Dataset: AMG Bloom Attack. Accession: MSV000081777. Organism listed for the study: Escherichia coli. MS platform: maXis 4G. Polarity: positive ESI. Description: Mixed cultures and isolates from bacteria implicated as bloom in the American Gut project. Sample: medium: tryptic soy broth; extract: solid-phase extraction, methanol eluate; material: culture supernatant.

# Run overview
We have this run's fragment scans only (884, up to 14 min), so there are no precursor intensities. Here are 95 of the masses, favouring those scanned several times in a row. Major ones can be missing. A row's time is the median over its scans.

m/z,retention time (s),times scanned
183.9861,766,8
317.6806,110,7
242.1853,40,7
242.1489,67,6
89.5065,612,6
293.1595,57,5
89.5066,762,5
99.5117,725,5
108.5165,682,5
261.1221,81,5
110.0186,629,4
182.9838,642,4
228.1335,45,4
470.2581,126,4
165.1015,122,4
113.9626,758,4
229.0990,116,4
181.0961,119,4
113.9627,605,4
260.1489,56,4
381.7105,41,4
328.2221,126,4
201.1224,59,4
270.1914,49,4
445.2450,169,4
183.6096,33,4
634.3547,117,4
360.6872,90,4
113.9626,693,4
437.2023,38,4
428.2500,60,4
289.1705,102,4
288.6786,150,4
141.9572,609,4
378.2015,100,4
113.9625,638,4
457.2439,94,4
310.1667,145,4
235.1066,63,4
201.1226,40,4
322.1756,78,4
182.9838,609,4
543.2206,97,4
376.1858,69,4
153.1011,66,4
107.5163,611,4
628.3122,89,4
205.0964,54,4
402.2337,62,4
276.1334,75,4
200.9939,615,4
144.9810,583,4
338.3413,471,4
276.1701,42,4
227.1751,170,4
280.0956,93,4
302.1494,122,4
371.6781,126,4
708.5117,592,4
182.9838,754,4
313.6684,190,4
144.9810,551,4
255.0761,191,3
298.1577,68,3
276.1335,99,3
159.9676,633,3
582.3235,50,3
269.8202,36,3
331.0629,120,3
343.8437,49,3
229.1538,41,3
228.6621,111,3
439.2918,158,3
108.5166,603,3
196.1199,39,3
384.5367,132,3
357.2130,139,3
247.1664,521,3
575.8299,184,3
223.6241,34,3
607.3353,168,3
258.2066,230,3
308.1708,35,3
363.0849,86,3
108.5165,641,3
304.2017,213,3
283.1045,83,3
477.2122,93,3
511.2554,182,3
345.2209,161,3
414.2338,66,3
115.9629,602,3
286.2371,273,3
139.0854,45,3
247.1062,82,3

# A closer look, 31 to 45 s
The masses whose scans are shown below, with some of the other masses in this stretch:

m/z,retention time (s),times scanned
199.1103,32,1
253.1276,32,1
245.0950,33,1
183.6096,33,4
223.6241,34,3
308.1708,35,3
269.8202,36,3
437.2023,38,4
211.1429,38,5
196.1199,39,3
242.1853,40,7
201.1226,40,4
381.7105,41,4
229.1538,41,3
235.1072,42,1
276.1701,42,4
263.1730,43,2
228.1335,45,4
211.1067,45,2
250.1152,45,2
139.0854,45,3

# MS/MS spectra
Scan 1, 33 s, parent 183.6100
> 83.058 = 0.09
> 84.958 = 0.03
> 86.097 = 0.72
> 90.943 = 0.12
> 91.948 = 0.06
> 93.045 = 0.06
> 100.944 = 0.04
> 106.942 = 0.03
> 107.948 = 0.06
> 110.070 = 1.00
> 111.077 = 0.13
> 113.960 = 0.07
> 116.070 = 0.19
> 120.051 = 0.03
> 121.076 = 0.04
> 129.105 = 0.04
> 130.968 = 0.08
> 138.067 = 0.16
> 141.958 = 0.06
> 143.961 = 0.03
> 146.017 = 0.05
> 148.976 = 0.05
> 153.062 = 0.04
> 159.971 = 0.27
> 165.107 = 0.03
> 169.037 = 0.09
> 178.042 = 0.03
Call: Unknown.

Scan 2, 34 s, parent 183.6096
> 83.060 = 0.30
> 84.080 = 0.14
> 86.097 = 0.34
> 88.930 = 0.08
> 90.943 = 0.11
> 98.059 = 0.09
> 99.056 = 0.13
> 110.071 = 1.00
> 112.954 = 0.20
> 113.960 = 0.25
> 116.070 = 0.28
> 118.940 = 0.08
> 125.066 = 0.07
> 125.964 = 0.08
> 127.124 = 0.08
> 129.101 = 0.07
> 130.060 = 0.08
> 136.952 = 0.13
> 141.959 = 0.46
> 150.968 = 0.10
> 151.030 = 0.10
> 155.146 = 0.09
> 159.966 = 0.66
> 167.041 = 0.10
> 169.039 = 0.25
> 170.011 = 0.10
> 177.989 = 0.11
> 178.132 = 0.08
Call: No annotation.

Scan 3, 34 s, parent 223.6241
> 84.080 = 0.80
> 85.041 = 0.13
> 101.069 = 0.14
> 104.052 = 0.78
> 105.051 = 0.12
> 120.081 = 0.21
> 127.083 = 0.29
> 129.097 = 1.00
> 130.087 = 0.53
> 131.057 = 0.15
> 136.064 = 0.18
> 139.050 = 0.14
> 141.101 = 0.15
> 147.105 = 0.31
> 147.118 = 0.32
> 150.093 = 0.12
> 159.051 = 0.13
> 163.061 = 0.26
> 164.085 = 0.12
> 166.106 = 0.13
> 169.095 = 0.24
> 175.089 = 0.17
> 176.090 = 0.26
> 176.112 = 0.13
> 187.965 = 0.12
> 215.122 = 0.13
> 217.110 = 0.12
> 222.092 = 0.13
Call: Unknown.

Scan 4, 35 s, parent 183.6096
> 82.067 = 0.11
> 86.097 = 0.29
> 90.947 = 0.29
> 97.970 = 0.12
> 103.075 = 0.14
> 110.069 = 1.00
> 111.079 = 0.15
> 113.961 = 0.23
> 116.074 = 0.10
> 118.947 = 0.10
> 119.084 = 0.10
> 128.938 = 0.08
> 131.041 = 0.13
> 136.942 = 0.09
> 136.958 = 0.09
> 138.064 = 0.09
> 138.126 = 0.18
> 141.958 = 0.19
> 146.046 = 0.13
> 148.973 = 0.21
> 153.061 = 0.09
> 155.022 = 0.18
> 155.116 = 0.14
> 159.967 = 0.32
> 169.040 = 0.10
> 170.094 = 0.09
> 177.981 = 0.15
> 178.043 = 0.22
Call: Not annotated.

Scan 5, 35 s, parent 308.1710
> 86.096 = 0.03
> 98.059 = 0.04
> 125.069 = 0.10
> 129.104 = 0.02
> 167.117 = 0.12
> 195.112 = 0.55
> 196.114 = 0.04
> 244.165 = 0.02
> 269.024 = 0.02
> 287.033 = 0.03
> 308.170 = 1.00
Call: C14H22N5O3+; most likely C14H21N5O3 as [M+H]+. No structure assigned.
Peak assignments: 308.170 C14H22N5O3+ (precursor); 195.112 C10H15N2O2+; 167.117 C9H15N2O+; 98.059 C5H8NO+; 86.096 C5H12N+

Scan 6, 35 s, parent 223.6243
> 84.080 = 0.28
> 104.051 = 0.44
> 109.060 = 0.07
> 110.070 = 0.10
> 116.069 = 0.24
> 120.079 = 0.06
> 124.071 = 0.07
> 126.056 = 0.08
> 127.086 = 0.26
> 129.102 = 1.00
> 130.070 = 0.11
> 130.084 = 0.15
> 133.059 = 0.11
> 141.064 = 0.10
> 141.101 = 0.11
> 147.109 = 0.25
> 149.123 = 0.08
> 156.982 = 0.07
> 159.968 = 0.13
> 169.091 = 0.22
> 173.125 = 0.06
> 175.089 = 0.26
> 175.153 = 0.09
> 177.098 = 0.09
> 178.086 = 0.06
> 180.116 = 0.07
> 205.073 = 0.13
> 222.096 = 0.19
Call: Unassigned.

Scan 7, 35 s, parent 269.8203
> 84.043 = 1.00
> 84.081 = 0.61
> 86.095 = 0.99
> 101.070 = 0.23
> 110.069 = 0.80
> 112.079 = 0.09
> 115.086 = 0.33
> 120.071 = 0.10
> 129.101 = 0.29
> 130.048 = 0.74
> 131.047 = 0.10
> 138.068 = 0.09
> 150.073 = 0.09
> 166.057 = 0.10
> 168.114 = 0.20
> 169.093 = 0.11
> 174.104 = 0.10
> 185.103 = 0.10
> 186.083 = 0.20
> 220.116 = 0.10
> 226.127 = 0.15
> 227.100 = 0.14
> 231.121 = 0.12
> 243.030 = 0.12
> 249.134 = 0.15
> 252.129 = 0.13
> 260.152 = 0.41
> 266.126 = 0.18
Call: No annotation.

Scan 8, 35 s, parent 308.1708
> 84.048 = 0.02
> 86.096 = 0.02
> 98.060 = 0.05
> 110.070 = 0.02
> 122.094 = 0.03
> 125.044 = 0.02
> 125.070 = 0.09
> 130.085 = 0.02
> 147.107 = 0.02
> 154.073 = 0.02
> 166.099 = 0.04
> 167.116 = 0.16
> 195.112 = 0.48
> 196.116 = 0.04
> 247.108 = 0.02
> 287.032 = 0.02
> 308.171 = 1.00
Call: C14H22N5O3+; most likely C14H21N5O3 as [M+H]+. No structure assigned.
Peak assignments: 308.171 C14H22N5O3+ (precursor); 195.112 C10H15N2O2+; 167.116 C9H15N2O+; 154.073 C5H8N5O+; 125.070 C6H9N2O+; 110.070 C5H8N3+; 98.060 C5H8NO+; 86.096 C5H12N+

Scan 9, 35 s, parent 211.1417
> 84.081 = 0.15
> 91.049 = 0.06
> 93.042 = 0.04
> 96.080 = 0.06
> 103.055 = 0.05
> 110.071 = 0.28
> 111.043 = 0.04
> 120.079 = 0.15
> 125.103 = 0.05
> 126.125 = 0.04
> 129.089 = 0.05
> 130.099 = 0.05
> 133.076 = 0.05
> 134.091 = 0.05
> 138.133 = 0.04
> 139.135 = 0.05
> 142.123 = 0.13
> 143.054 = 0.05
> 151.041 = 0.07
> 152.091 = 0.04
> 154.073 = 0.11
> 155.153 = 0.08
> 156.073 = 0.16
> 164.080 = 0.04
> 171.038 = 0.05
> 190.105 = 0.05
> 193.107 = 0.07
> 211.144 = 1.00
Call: Mass differences fit C3H9NO2 to 120.079. Fragments with one fitting formula: 155.153 C9H19N2+, 84.081 C5H10N+. Commonly read as 84.081 (lysine or pipecolate immonium), though other structures fit.

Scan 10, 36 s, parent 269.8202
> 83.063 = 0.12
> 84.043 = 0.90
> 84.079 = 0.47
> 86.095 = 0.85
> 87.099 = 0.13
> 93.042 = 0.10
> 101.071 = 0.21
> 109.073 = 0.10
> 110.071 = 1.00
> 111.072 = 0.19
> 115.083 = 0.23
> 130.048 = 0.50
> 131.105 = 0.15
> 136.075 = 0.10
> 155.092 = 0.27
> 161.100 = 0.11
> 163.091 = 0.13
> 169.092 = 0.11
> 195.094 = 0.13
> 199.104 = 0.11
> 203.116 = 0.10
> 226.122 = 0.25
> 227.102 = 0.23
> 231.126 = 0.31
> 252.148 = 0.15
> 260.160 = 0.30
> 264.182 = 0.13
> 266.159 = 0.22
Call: Unassigned.

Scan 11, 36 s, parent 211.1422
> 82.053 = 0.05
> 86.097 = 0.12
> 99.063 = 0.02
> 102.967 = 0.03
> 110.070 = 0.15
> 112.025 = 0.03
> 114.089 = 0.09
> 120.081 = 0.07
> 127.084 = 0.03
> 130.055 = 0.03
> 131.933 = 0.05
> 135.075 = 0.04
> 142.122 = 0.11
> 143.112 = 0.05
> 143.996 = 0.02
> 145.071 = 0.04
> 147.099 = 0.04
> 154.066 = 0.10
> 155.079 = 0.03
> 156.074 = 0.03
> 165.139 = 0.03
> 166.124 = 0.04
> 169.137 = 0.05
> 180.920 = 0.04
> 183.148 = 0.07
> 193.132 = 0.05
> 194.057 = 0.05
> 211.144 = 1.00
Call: Ion formula probably C11H19N2O2+. A better scan would help confirm this.

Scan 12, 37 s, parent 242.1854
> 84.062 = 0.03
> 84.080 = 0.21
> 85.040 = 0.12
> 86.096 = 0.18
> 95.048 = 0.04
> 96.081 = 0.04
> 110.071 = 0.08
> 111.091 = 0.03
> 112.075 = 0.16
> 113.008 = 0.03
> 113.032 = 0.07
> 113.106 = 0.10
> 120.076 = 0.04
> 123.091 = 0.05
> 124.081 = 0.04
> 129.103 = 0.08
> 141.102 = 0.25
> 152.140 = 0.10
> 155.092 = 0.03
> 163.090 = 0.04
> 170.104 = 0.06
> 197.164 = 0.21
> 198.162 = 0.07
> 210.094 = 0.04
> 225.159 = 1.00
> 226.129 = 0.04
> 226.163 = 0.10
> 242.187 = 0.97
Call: C12H24N3O2+; most likely C12H23N3O2 as [M+H]+. No structure assigned.
Peak assignments: 242.187 C12H24N3O2+ (precursor); 225.159 C12H21N2O2+ (loss of NH3); 197.164 C11H21N2O+ (loss of CH3NO); 141.102 C7H13N2O+; 129.103 C6H13N2O+; 123.091 C7H11N2+; 120.076 C3H10N3O2+; 113.106 C6H13N2+; 112.075 C6H10NO+; 110.071 C5H8N3+; 95.048 C6H7O+; 86.096 C5H12N+; 85.040 C3H5N2O+; 84.080 C5H10N+
Structure candidates for C12H23N3O2 [M+H]+, most likely first: 3-(4-aminobutyl)-6-(2-methylpropyl)piperazine-2,5-dione, CC(C)CC1NC(=O)C(CCCCN)NC1=O (0.40); 3-(4-aminobutyl)-6-[(2S)-butan-2-yl]piperazine-2,5-dione, CCC(C)C1NC(=O)C(CCCCN)NC1=O (in silico) (0.10); not listed (0.50)

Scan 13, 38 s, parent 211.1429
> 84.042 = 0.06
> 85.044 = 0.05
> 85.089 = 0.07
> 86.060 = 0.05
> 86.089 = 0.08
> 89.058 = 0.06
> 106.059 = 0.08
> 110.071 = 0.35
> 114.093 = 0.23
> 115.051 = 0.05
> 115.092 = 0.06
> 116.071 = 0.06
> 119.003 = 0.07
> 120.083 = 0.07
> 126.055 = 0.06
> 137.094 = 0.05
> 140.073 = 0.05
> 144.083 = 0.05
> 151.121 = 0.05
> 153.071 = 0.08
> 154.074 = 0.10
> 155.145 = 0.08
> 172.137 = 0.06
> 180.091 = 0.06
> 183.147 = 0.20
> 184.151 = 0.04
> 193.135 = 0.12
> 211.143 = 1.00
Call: Ion formula probably C11H19N2O2+. A better scan would help confirm this.

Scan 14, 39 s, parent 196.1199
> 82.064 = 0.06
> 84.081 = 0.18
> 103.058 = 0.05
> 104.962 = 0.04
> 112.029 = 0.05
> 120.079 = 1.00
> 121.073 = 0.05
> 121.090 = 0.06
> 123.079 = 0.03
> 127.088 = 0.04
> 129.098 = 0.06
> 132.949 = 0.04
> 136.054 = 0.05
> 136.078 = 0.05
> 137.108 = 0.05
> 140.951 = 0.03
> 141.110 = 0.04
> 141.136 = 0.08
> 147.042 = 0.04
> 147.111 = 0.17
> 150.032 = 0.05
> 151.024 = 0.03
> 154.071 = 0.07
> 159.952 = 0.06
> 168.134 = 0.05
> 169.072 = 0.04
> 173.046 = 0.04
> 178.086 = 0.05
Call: No annotation.

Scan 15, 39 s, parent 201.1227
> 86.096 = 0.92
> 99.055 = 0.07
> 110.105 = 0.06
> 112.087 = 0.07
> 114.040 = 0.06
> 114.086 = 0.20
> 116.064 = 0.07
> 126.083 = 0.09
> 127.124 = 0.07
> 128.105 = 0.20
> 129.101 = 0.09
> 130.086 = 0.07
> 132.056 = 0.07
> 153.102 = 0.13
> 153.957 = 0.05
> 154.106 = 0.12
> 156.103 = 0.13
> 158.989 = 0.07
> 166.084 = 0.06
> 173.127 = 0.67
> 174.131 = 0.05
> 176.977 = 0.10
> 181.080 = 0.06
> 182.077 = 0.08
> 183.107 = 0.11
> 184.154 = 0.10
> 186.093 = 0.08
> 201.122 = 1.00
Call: C9H17N2O3+; most likely C9H16N2O3 as [M+H]+. No structure assigned.
Peak assignments: 201.122 C9H17N2O3+ (precursor); 173.127 C8H17N2O2+ (loss of CO); 166.084 C9H12NO2+ (loss of H2O + NH3); 156.103 C8H14NO2+ (loss of CH3NO); 153.102 C8H13N2O+ (loss of CH4O2); 130.086 C6H12NO2+ (loss of C3H5NO); 129.101 C6H13N2O+ (loss of C3H4O2); 128.105 C7H14NO+ (loss of C2H3NO2); 99.055 C4H7N2O+; 86.096 C5H12N+
Structure candidates, most likely first: Cyclo-(Ile-Ser), CCC(C)C1NC(=O)C(CO)NC1=O as [M+H]+ (0.08); CC(C)CC1N=C(O)C(CO)N=C1O as [M+H]+ (0.05); Serylleucine, CC(C)CC(NC(=O)C(N)CO)C(=O)O as [M+H-H2O]+ (0.04); not listed (0.83)

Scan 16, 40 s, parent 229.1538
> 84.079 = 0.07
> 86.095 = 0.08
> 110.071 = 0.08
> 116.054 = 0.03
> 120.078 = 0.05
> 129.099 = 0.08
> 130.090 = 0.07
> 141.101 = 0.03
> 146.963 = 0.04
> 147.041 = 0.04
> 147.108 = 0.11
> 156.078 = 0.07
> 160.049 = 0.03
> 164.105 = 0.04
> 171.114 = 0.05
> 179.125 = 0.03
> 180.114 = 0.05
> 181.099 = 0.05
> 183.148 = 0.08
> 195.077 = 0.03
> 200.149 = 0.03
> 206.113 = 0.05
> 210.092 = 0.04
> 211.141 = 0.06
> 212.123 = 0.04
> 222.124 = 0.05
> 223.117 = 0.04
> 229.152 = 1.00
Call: Ion formula C11H21N2O3+; adduct and structure open. A better scan would help confirm this.

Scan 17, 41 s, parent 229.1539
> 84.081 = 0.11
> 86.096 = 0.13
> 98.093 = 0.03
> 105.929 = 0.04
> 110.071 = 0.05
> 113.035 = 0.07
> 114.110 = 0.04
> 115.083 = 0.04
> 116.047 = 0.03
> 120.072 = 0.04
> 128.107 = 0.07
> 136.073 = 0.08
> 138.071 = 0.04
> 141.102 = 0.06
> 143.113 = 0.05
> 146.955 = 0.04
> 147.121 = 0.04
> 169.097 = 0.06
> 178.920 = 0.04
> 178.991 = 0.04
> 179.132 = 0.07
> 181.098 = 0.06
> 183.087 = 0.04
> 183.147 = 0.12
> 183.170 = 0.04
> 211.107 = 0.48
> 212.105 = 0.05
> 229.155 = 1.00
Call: C11H21N2O3+; most likely C11H20N2O3 as [M+H]+. No structure assigned. A better scan would help confirm this.
Peak assignments: 229.155 C11H21N2O3+ (precursor); 183.147 C10H19N2O+ (loss of CH2O2); 181.098 C9H13N2O2+; 169.097 C8H13N2O2+ (loss of C3H8O); 141.102 C7H13N2O+ (loss of C4H8O2); 128.107 C7H14NO+; 113.035 C4H5N2O2+; 86.096 C5H12N+; 84.081 C5H10N+

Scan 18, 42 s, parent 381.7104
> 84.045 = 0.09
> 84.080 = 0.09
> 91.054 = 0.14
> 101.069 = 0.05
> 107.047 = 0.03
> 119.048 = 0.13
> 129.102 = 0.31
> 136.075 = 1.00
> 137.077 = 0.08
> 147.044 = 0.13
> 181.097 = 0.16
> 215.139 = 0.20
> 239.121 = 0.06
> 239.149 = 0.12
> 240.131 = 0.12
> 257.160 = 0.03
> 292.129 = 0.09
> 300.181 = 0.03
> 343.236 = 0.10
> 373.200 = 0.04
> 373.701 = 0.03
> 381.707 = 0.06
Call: Fragments with one fitting formula: 84.080 C5H10N+, 84.045 C4H6NO+.

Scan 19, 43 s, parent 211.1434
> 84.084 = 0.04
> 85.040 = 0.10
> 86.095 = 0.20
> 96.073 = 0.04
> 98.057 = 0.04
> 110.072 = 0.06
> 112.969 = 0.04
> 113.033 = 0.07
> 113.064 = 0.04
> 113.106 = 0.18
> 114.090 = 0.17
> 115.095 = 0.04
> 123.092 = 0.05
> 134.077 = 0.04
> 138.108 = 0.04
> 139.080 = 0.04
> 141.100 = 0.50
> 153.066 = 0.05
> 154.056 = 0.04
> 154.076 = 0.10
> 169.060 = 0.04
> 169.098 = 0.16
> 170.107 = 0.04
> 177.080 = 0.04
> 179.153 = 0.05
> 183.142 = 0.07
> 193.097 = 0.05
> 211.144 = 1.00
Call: Ion formula C11H19N2O2+; adduct and structure open.
Peak assignments: 211.144 C11H19N2O2+ (precursor); 169.098 C8H13N2O2+ (loss of C3H6); 153.066 C7H9N2O2+ (loss of C4H10); 123.092 C7H11N2+ (loss of C4H8O2); 114.090 C6H12NO+ (loss of C5H7NO); 113.106 C6H13N2+ (loss of C5H6O2); 113.033 C4H5N2O2+ (loss of C7H14); 86.095 C5H12N+; 85.040 C3H5N2O+

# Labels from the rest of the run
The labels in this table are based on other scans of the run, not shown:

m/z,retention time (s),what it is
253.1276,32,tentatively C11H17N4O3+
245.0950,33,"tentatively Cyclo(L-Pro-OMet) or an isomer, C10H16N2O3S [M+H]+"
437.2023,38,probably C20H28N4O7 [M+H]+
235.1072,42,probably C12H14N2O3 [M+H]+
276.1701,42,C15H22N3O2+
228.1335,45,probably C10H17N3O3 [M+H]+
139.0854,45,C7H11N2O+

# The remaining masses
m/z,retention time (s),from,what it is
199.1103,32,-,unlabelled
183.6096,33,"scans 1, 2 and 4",unlabelled
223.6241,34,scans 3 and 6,unlabelled
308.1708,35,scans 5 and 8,probably C14H21N5O3 [M+H]+
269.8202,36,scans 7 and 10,unlabelled
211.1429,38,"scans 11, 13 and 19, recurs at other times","tentatively C11H19N2O2+ (perhaps background, or a peak's tail)"
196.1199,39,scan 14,unlabelled
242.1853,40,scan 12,probably C12H23N3O2 [M+H]+
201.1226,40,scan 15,probably C9H16N2O3 [M+H]+
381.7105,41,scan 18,unlabelled
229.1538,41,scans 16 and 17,probably C11H20N2O3 [M+H]+
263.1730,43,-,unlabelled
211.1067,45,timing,probably [M+H-NH3]+ of the molecule that gives 228.1335 (C10H17N3O3)
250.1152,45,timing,probably [M+Na]+ of the molecule that gives 228.1335 (C10H17N3O3)

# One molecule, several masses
- At 45 s, 3 masses probably come from one molecule, C10H17N3O3: 228.1335 [M+H]+, 250.1152 [M+Na]+ and 211.1067 [M+H-NH3]+.